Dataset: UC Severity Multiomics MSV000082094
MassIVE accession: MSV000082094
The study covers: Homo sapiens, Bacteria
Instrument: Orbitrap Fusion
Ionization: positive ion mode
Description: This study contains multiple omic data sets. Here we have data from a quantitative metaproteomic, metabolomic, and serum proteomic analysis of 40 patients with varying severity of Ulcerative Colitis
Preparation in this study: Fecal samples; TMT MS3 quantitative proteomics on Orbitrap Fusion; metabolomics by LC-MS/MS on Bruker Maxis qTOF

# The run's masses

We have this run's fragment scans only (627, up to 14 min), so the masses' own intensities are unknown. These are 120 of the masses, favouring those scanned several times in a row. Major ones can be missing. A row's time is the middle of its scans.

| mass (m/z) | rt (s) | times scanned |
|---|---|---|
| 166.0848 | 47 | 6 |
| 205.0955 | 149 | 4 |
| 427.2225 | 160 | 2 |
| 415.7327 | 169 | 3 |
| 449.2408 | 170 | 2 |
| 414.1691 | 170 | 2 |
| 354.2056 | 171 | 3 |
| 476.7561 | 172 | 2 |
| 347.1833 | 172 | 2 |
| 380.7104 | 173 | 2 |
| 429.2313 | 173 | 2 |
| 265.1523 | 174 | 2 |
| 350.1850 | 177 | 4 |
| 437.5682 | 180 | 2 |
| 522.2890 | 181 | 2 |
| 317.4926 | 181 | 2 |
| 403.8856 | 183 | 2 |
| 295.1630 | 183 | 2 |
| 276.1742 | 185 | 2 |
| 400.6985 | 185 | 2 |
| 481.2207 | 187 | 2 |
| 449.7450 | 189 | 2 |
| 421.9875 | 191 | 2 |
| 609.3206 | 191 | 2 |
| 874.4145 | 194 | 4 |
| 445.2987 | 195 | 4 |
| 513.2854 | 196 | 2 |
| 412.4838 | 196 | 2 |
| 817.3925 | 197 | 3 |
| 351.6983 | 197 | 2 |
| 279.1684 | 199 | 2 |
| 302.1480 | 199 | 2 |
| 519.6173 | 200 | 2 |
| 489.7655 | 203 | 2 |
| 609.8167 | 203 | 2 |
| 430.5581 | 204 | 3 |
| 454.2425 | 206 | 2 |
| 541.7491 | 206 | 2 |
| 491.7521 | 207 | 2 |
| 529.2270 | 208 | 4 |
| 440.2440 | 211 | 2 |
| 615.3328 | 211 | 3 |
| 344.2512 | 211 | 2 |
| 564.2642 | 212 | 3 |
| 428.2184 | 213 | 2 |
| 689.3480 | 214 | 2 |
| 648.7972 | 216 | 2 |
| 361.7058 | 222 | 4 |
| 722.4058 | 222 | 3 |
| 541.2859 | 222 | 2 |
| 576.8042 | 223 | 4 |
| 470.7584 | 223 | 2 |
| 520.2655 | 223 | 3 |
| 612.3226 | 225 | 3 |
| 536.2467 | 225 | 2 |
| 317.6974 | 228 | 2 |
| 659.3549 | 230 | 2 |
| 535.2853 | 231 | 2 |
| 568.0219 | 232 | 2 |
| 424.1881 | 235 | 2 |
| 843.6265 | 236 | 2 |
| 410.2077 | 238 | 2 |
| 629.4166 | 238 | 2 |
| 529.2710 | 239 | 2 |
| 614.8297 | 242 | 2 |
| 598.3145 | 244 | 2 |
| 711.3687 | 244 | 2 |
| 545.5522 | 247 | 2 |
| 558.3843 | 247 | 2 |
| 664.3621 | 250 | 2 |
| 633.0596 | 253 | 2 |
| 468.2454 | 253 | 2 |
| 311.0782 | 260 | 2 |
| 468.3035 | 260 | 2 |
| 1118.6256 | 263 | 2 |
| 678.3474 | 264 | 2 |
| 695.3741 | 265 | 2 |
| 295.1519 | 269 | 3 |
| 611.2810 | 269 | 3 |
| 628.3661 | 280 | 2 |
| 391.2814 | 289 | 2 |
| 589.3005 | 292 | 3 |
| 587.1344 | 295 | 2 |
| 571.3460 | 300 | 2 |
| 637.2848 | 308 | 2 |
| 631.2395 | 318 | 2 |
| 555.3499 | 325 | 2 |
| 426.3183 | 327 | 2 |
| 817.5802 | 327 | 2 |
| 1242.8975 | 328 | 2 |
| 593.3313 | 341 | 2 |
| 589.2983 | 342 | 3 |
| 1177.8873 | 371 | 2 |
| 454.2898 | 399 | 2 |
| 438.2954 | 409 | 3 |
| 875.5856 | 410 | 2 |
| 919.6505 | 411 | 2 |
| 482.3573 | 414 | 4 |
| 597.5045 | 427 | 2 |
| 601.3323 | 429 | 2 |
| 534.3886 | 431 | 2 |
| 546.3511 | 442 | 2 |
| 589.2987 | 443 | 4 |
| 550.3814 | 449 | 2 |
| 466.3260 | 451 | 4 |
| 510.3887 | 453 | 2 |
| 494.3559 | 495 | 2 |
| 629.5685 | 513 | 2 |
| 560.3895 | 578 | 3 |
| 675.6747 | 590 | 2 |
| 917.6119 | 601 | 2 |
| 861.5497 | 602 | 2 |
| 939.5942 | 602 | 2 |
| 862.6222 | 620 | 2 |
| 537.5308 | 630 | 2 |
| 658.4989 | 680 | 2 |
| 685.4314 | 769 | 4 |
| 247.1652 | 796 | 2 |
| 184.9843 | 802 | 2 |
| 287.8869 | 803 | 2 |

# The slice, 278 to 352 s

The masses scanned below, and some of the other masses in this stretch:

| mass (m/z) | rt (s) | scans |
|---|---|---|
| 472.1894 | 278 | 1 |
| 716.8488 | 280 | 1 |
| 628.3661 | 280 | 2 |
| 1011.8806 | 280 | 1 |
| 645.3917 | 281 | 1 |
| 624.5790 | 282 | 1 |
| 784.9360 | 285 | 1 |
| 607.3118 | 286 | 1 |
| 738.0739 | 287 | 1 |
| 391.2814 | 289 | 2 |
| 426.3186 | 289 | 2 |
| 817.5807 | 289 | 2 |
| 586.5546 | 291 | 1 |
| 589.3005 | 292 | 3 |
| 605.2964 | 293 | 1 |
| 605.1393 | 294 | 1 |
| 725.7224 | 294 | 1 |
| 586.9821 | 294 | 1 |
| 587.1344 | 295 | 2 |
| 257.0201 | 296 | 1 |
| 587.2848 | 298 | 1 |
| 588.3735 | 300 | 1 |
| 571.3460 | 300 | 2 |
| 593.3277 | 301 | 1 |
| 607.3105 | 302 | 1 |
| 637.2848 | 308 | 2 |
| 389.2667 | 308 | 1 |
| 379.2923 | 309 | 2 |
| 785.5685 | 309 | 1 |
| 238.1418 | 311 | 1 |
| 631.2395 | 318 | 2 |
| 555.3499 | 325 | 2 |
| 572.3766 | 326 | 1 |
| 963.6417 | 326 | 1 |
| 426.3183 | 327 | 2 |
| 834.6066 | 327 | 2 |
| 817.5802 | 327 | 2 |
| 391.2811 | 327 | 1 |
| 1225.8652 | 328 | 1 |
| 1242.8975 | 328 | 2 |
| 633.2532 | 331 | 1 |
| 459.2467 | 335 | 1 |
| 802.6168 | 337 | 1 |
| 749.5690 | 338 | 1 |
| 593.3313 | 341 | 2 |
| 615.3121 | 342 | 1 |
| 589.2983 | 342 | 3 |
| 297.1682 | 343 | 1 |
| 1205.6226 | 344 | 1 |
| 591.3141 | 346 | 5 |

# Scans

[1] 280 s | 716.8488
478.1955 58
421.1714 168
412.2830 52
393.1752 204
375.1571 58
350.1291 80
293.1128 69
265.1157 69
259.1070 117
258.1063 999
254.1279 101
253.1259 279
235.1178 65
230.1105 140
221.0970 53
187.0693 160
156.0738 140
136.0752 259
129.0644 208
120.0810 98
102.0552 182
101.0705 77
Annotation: By mass alone: 102.0552 C4H8NO2+, 101.0705 C4H9N2O+. Formula: undetermined. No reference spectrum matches.

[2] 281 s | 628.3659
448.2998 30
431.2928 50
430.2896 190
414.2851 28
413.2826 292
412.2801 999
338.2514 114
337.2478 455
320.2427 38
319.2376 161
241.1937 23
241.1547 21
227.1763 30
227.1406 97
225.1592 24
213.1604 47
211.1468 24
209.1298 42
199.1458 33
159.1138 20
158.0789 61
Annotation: The ion is C32H54NO11+. Likely class: Steroids and steroid derivatives.
Annotated peaks: 209.1298 = C16H17+; 227.1406 = C16H19O+; 319.2376 = C24H31+

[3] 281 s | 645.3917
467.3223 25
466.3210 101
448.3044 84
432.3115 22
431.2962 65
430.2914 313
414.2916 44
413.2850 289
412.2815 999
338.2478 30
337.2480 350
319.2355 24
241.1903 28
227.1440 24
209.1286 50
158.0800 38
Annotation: Tentative composition C32H57N2O11+. Another ion of the same compound would help confirm this.
Annotated peaks: 209.1286 = C11H17N2O2+; 448.3044 = C26H42NO5+

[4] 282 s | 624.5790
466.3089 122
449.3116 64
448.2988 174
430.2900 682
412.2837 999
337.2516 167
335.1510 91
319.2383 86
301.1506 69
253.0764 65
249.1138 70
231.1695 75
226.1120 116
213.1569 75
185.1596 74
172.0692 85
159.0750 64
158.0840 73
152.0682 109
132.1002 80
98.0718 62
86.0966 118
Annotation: By mass alone: 86.0966 C5H12N+. Formula: undetermined. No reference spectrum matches.

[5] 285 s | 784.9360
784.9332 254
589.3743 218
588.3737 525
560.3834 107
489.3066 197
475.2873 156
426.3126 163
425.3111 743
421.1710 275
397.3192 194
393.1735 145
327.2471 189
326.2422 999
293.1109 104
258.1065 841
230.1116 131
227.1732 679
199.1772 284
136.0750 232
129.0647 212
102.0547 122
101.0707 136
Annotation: By mass alone: 102.0547 C4H8NO2+, 101.0707 C4H9N2O+. Formula: undetermined. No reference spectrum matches.

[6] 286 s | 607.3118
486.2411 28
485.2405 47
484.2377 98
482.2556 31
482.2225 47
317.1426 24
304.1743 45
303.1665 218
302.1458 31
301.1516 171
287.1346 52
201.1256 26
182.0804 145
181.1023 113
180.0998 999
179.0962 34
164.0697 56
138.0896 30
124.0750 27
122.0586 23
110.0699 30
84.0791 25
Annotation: C33H43N4O7+; most likely C33H42N4O7 as [M+H]+. No structure assigned. Likely class: Tetrapyrroles and derivatives.
Annotated peaks: 164.0697 = C9H10NO2+; 182.0804 = C9H12NO3+; 287.1346 = C11H19N4O5+; 304.1743 = C14H26NO6+; 482.2225 = C26H32N3O6+; 484.2377 = C26H34N3O6+

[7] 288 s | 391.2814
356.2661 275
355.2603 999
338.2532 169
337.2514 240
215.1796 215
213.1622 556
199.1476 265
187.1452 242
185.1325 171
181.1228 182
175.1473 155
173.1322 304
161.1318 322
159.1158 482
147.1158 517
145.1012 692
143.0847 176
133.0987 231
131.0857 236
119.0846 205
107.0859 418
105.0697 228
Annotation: C24H39O4+; most likely C24H38O4 as [M+H]+. No structure assigned. Likely class: Steroids and steroid derivatives.
Chance of each structure: CC(CCC(=O)O)C1CCC2C3CC(=O)C4CC(O)CCC4(C)C3CCC12C as [M+H]+ 16%; 3beta,7beta-Dihydroxychol-5-en-24-oic Acid, CC(CCC(=O)O)C1CCC2C3C(O)C=C4CC(O)CCC4(C)C3CCC12C as [M+H]+ 6%; Muricholic acid, CC(CCC(=O)O)C1CCC2C3C(O)C(O)C4CC(O)CCC4(C)C3CCC12C as [M+H-H2O]+ 4%; 12alpha-hydroxy-3-oxo-5beta-cholan-24-oate, CC(CCC(=O)O)C1CCC2C3CCC4CC(=O)CCC4(C)C3CC(O)C12C as [M+H]+ 4%; not listed 70%
Annotated peaks: 105.0697 = C8H9+; 107.0859 = C8H11+; 119.0846 = C9H11+; 131.0857 = C10H11+; 143.0847 = C11H11+; 145.1012 = C11H13+; 147.1158 = C11H15+; 159.1158 = C12H15+; 161.1318 = C12H17+; 173.1322 = C13H17+; 175.1473 = C13H19+; 181.1228 = C11H17O2+; 185.1325 = C14H17+; 199.1476 = C15H19+; 213.1622 = C16H21+; 215.1796 = C16H23+; 337.2514 = C24H33O+; 355.2603 = C24H35O2+

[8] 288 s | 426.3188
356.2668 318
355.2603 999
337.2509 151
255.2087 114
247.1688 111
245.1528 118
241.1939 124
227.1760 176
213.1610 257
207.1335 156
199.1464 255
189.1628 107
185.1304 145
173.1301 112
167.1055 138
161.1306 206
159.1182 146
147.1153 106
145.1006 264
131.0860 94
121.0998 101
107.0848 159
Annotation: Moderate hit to cholic acid, CC(CCC(=O)O)C1CCC2C3C(O)CC4CC(O)CCC4(C)C3CC(O)C12C; C24H40O5 as [M+NH4]+. The formula is firmer than the structure.
Annotated peaks: 107.0848 = C8H11+; 121.0998 = C9H13+; 131.0860 = C10H11+; 145.1006 = C11H13+; 147.1153 = C11H15+; 161.1306 = C12H17+; 185.1304 = C14H17+; 199.1464 = C15H19+; 213.1610 = C16H21+; 337.2509 = C24H33O+; 355.2603 = C24H35O2+

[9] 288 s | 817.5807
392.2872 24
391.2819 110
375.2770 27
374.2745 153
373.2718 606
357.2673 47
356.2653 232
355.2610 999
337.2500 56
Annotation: Appears at about the same time as scan 8, and the two masses fit one molecule, C24H40O5, as [M+NH4]+ there and [2M+H]+ here. The ion is then C48H81O10+.
Annotated peaks: 337.2500 = C24H33O+; 355.2610 = C24H35O2+; 373.2718 = C24H37O3+; 391.2819 = C24H39O4+

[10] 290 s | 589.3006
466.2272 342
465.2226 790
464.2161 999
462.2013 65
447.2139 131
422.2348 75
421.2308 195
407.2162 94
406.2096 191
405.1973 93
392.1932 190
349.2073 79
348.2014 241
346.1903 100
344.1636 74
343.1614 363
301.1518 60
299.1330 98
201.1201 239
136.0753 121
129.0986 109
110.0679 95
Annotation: C33H41N4O6+; most likely C33H40N4O6 as [M+H]+. No structure assigned.
Chance of each structure for C33H40N4O6 [M+H]+: CC=C1C(=CC2=NC(=Cc3[nH]c(CC4NC(=O)C(CC)=C4C)c(C)c3CCC(=O)O)C(CCC(=O)O)=C2C)NC(=O)C1C (in silico) 13%; not listed 87%
Annotated peaks: 136.0753 = C8H10NO+; 299.1330 = C12H19N4O5+; 301.1518 = C17H21N2O3+; 346.1903 = C22H24N3O+; 392.1932 = C23H26N3O3+; 405.1973 = C21H29N2O6+; 406.2096 = C24H28N3O3+; 421.2308 = C22H33N2O6+; 447.2139 = C28H31O5+; 465.2226 = C28H33O6+

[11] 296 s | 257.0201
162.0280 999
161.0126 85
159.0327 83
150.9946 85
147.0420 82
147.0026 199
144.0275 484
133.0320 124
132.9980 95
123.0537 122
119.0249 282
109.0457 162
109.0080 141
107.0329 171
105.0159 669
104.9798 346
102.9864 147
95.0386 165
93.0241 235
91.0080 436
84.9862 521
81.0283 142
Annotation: Tentative formulas, best first: C10H10FN2OS2+ 0.68. Top candidate: [M+H]+ of C10H9FN2OS2. If C10H10FN2OS2+: fragments: 144.0275 C6H7FNS+, 123.0537 C6H7N2O+, 105.0159 C4H6FS+, 84.9862 C2HN2S+. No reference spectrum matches.

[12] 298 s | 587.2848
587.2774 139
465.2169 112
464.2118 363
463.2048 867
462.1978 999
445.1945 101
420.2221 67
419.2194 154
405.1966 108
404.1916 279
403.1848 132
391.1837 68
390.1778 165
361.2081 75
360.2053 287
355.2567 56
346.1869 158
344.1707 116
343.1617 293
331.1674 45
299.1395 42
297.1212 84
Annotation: C33H39N4O6+; most likely C33H38N4O6 as [M+H]+. No structure assigned.
Chance of each structure for C33H38N4O6 [M+H]+: C=CC1=C(C)C(=O)NC1=CC1=NC(=Cc2[nH]c(CC3NC(=O)C(CC)=C3C)c(C)c2CCC(=O)O)C(CCC(=O)O)=C1C (in silico) 12%; not listed 88%
Annotated peaks: 297.1212 = C17H17N2O3+; 331.1674 = C23H23O2+; 360.2053 = C23H26N3O+; 390.1778 = C23H24N3O3+; 403.1848 = C21H27N2O6+; 462.1978 = C26H28N3O5+; 464.2118 = C26H30N3O5+; 587.2774 = C33H39N4O6+ (precursor)

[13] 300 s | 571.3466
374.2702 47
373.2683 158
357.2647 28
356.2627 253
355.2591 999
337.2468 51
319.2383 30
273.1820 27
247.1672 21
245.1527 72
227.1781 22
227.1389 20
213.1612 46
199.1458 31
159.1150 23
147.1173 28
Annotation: C30H51O10+; most likely C30H50O10 as [M+H]+. No structure assigned. Some main peaks are unassigned, so the spectrum may be mixed.

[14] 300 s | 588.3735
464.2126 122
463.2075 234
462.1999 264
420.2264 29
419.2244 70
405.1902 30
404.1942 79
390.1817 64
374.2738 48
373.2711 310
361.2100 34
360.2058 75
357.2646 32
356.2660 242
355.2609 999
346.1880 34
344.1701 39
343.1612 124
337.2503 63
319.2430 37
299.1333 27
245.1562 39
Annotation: Appears at about the same time as scan 13, and the two masses fit one molecule, C30H50O10, as [M+H]+ there and [M+NH4]+ here. The ion is then C30H54NO10+.

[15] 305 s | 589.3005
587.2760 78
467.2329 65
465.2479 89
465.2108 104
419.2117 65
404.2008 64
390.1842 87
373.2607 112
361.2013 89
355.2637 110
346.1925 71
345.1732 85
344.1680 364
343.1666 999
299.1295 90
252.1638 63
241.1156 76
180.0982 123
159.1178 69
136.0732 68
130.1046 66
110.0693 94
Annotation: C33H41N4O6+; most likely C33H40N4O6 as [M+H]+. No structure assigned. A better scan would help confirm this.
Annotated peaks: 241.1156 = C11H17N2O4+; 343.1666 = C24H23O2+; 355.2637 = C24H35O2+; 465.2108 = C25H29N4O5+; 467.2329 = C30H31N2O3+

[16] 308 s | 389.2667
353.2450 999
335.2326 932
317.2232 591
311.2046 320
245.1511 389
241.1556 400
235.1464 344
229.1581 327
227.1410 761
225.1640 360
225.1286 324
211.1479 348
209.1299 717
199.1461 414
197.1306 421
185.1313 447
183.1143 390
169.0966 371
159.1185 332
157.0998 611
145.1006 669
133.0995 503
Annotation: The ion is C24H37O4+. Likely class: Steroids and steroid derivatives.
Annotated peaks: 133.0995 = C10H13+; 145.1006 = C11H13+; 157.0998 = C12H13+; 185.1313 = C14H17+; 197.1306 = C15H17+; 199.1461 = C15H19+; 209.1299 = C16H17+; 211.1479 = C16H19+; 225.1640 = C17H21+; 227.1410 = C16H19O+; 229.1581 = C16H21O+; 241.1556 = C17H21O+; 245.1511 = C16H21O2+; 317.2232 = C24H29+; 335.2326 = C24H31O+; 353.2450 = C24H33O2+

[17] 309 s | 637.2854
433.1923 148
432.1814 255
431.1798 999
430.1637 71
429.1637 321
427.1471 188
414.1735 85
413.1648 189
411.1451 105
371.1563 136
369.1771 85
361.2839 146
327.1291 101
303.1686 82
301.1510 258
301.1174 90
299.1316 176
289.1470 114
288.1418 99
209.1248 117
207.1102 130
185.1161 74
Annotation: Tentative formulas, best first: C38H41N2O7+ 0.18. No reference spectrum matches.

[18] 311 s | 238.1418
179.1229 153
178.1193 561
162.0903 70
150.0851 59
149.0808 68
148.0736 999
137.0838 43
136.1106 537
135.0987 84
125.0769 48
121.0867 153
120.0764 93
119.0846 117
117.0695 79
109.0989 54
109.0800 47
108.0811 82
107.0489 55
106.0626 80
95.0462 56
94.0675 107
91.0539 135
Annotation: C13H20NO3+; most likely C13H19NO3 as [M+H]+. No structure assigned.
Annotated peaks: 91.0539 = C7H7+; 107.0489 = C7H7O+; 108.0811 = C7H10N+; 117.0695 = C9H9+; 119.0846 = C9H11+; 136.1106 = C9H14N+; 148.0736 = C9H10NO+; 162.0903 = C10H12NO+

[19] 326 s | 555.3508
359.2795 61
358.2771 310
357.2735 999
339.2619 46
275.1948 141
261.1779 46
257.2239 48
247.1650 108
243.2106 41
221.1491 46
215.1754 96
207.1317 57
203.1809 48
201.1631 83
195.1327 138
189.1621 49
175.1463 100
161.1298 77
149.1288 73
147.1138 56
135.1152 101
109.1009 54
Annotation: Tentative composition C30H51O9+. A better scan would help confirm this. Some main peaks are unassigned, so the spectrum may be mixed.

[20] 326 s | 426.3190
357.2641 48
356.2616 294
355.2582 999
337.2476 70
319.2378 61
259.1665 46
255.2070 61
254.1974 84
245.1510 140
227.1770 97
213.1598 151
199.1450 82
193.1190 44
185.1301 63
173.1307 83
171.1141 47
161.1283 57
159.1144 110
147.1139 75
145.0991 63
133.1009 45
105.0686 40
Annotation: The ion is C24H44NO5+. A better scan would help confirm this. Some main peaks are unassigned, so the spectrum may be mixed.

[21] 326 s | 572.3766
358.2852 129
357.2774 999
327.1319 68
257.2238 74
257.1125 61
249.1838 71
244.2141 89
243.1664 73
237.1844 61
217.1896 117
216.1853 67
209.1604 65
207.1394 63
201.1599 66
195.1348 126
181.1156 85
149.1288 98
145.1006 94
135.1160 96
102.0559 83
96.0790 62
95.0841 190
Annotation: Tentative composition C30H54NO9+. Another ion of the same compound would help confirm this. Some main peaks are unassigned, so the spectrum may be mixed.

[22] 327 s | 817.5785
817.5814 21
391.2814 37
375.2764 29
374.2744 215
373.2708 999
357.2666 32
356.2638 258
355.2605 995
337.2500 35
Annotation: The ion is C48H81O10+.
Annotated peaks: 355.2605 = C24H35O2+; 373.2708 = C24H37O3+; 817.5814 = C48H81O10+ (precursor)

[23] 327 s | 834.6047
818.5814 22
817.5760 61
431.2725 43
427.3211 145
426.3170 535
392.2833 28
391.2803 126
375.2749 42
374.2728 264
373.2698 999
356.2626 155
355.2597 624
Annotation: The ion is C48H84NO10+. Likely class: Steroids and steroid derivatives.
Annotated peaks: 355.2597 = C24H35O2+; 373.2698 = C24H37O3+; 391.2803 = C24H39O4+; 431.2725 = C33H35+; 817.5760 = C48H81O10+

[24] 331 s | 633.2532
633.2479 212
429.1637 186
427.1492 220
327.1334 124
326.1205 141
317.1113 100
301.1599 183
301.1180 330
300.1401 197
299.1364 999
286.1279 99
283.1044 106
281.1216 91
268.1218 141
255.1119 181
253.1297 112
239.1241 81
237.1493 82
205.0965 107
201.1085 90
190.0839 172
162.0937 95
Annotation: Tentative composition C33H37N4O9+. The call may need more than this one scan.
Annotated peaks: 205.0965 = C11H13N2O2+; 239.1241 = C8H19N2O6+; 255.1119 = C15H15N2O2+; 286.1279 = C13H20NO6+; 299.1364 = C17H19N2O3+; 301.1180 = C16H17N2O4+; 301.1599 = C10H25N2O8+; 317.1113 = C16H17N2O5+; 327.1334 = C18H19N2O4+; 429.1637 = C22H25N2O7+; 633.2479 = C33H37N4O9+ (precursor)

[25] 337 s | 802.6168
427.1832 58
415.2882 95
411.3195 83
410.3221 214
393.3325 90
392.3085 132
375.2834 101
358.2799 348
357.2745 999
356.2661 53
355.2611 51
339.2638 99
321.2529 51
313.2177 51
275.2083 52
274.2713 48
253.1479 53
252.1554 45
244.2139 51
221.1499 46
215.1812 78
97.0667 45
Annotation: Tentative composition C48H84NO8+. Another ion of the same compound would help confirm this.
Annotated peaks: 274.2713 = C16H36NO2+; 339.2638 = C24H35O+; 355.2611 = C24H35O2+; 357.2745 = C24H37O2+; 393.3325 = C25H45O3+; 410.3221 = C24H44NO4+

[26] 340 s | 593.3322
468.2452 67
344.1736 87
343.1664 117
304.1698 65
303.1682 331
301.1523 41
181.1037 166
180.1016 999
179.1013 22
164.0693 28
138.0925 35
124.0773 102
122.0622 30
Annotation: Tentatively Urobilinogen, CCC1=C(C)C(Cc2[nH]c(Cc3[nH]c(CC4NC(=O)C(C)=C4CC)c(C)c3CCC(=O)O)c(CCC(=O)O)c2C)NC1=O (C33H44N4O6, [M+H]+).
Chance of each structure for C33H44N4O6 [M+H]+: Urobilinogen, CCC1=C(C)C(Cc2[nH]c(Cc3[nH]c(CC4NC(=O)C(C)=C4CC)c(C)c3CCC(=O)O)c(CCC(=O)O)c2C)NC1=O 68%; CCC1=C(C)C(Cc2[nH]c(Cc3[nH]c(CC4NC(=O)C(CC)=C4C)c(C)c3CCC(=O)O)c(CCC(=O)O)c2C)NC1=O 6%; not listed 26%
Annotated peaks: 180.1016 = C10H14NO2+; 301.1523 = C17H21N2O3+; 303.1682 = C17H23N2O3+; 344.1736 = C22H22N3O+; 468.2452 = C26H34N3O5+

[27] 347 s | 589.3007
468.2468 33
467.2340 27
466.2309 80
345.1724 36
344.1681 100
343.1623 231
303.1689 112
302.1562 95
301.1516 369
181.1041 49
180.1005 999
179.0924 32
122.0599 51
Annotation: C33H41N4O6+; most likely C33H40N4O6 as [M+H]+. No structure assigned. Likely class: Tetrapyrroles and derivatives.
Chance of each structure for C33H40N4O6 [M+H]+: C=CC1=C(C)C(Cc2[nH]c(Cc3[nH]c(CC4NC(=O)C(C)=C4C=C)c(C)c3CCC(=O)O)c(CCC(=O)O)c2C)NC1=O 40%; C=CC1=C(C)C(Cc2[nH]c(Cc3[nH]c(CC4NC(=O)C(C=C)=C4C)c(C)c3CCC(=O)O)c(CCC(=O)O)c2C)NC1=O (in silico) 3%; not listed 57%
Annotated peaks: 122.0599 = C7H8NO+; 180.1005 = C10H14NO2+; 303.1689 = C17H23N2O3+; 466.2309 = C26H32N3O5+

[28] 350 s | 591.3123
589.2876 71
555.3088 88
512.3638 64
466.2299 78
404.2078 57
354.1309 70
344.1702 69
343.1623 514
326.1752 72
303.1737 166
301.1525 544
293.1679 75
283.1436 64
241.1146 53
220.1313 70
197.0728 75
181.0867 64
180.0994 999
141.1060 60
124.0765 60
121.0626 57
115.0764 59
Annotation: Tentative composition C33H43N4O6+.
Annotated peaks: 220.1313 = C13H18NO2+; 241.1146 = C6H17N4O6+; 283.1436 = C17H19N2O2+; 293.1679 = C12H25N2O6+; 301.1525 = C17H21N2O3+; 303.1737 = C22H23O+; 326.1752 = C20H24NO3+; 354.1309 = C20H20NO5+; 466.2299 = C26H32N3O5+

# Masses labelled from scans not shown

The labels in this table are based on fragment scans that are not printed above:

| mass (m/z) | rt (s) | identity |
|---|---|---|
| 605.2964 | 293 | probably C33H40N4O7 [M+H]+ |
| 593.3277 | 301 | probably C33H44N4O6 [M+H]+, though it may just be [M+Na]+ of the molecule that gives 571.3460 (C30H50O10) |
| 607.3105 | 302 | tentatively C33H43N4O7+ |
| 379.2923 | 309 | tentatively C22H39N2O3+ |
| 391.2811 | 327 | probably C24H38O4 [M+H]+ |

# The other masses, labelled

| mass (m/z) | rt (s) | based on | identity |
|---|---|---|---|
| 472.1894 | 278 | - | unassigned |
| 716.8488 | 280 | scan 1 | unassigned |
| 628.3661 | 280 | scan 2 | C32H54NO11+ |
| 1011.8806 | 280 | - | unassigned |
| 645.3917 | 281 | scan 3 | tentatively C32H57N2O11+ |
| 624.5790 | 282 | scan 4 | unassigned |
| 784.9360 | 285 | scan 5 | unassigned |
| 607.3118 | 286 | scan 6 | probably C33H42N4O7 [M+H]+ |
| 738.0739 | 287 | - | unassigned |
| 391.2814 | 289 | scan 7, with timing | probably [M+H-H2O]+ of the molecule that gives 426.3186 (tentatively cholic acid or an isomer) |
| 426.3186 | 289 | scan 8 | tentatively cholic acid or an isomer, C24H40O5 [M+NH4]+ |
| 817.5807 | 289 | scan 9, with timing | probably [2M+H]+ of the molecule that gives 426.3186 (tentatively cholic acid or an isomer) |
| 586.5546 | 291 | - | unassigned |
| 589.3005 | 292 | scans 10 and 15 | probably C33H40N4O6 [M+H]+ |
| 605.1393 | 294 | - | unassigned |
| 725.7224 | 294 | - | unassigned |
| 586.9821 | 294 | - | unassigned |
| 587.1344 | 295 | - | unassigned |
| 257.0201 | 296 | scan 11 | unassigned |
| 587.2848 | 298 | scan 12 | probably C33H38N4O6 [M+H]+ |
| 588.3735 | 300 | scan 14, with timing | probably [M+NH4]+ of the molecule that gives 571.3460 (C30H50O10) |
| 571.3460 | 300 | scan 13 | probably C30H50O10 [M+H]+ (the spectrum may be mixed) |
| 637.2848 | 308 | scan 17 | unassigned |
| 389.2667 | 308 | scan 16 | C24H37O4+ |
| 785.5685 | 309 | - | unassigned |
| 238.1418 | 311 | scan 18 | probably C13H19NO3 [M+H]+ |
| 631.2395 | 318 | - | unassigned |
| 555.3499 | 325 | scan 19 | tentatively C30H51O9+ (the spectrum may be mixed) |
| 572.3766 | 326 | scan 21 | tentatively C30H54NO9+ (the spectrum may be mixed) |
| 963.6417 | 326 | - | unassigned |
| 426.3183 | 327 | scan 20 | probably C24H44NO5+ (the spectrum may be mixed) |
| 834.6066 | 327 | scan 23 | C48H84NO10+ |
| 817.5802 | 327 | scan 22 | C48H81O10+ |
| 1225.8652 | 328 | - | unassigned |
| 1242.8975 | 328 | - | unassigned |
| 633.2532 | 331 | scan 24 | tentatively C33H37N4O9+ |
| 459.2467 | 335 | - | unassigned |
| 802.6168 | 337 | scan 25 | tentatively C48H84NO8+ |
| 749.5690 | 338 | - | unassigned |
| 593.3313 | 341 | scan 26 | tentatively Urobilinogen, C33H44N4O6 [M+H]+ |
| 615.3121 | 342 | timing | probably [M+Na]+ of the molecule that gives 593.3313 (tentatively Urobilinogen) |
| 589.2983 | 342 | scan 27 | probably C33H40N4O6 [M+H]+ |
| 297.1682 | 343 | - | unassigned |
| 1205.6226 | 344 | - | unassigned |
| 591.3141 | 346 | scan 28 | tentatively C33H43N4O6+ |

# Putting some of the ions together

- At 289 s, 3 masses probably come from one molecule, tentatively cholic acid or an isomer (C24H40O5): 426.3186 [M+NH4]+, 391.2814 [M+H-H2O]+ and 817.5807 [2M+H]+.
- At 300 s, 2 masses probably come from one molecule, C30H50O10: 571.3460 [M+H]+ and 588.3735 [M+NH4]+.
- At 341 s, 2 masses probably come from one molecule, tentatively Urobilinogen (C33H44N4O6): 593.3313 [M+H]+ and 615.3121 [M+Na]+.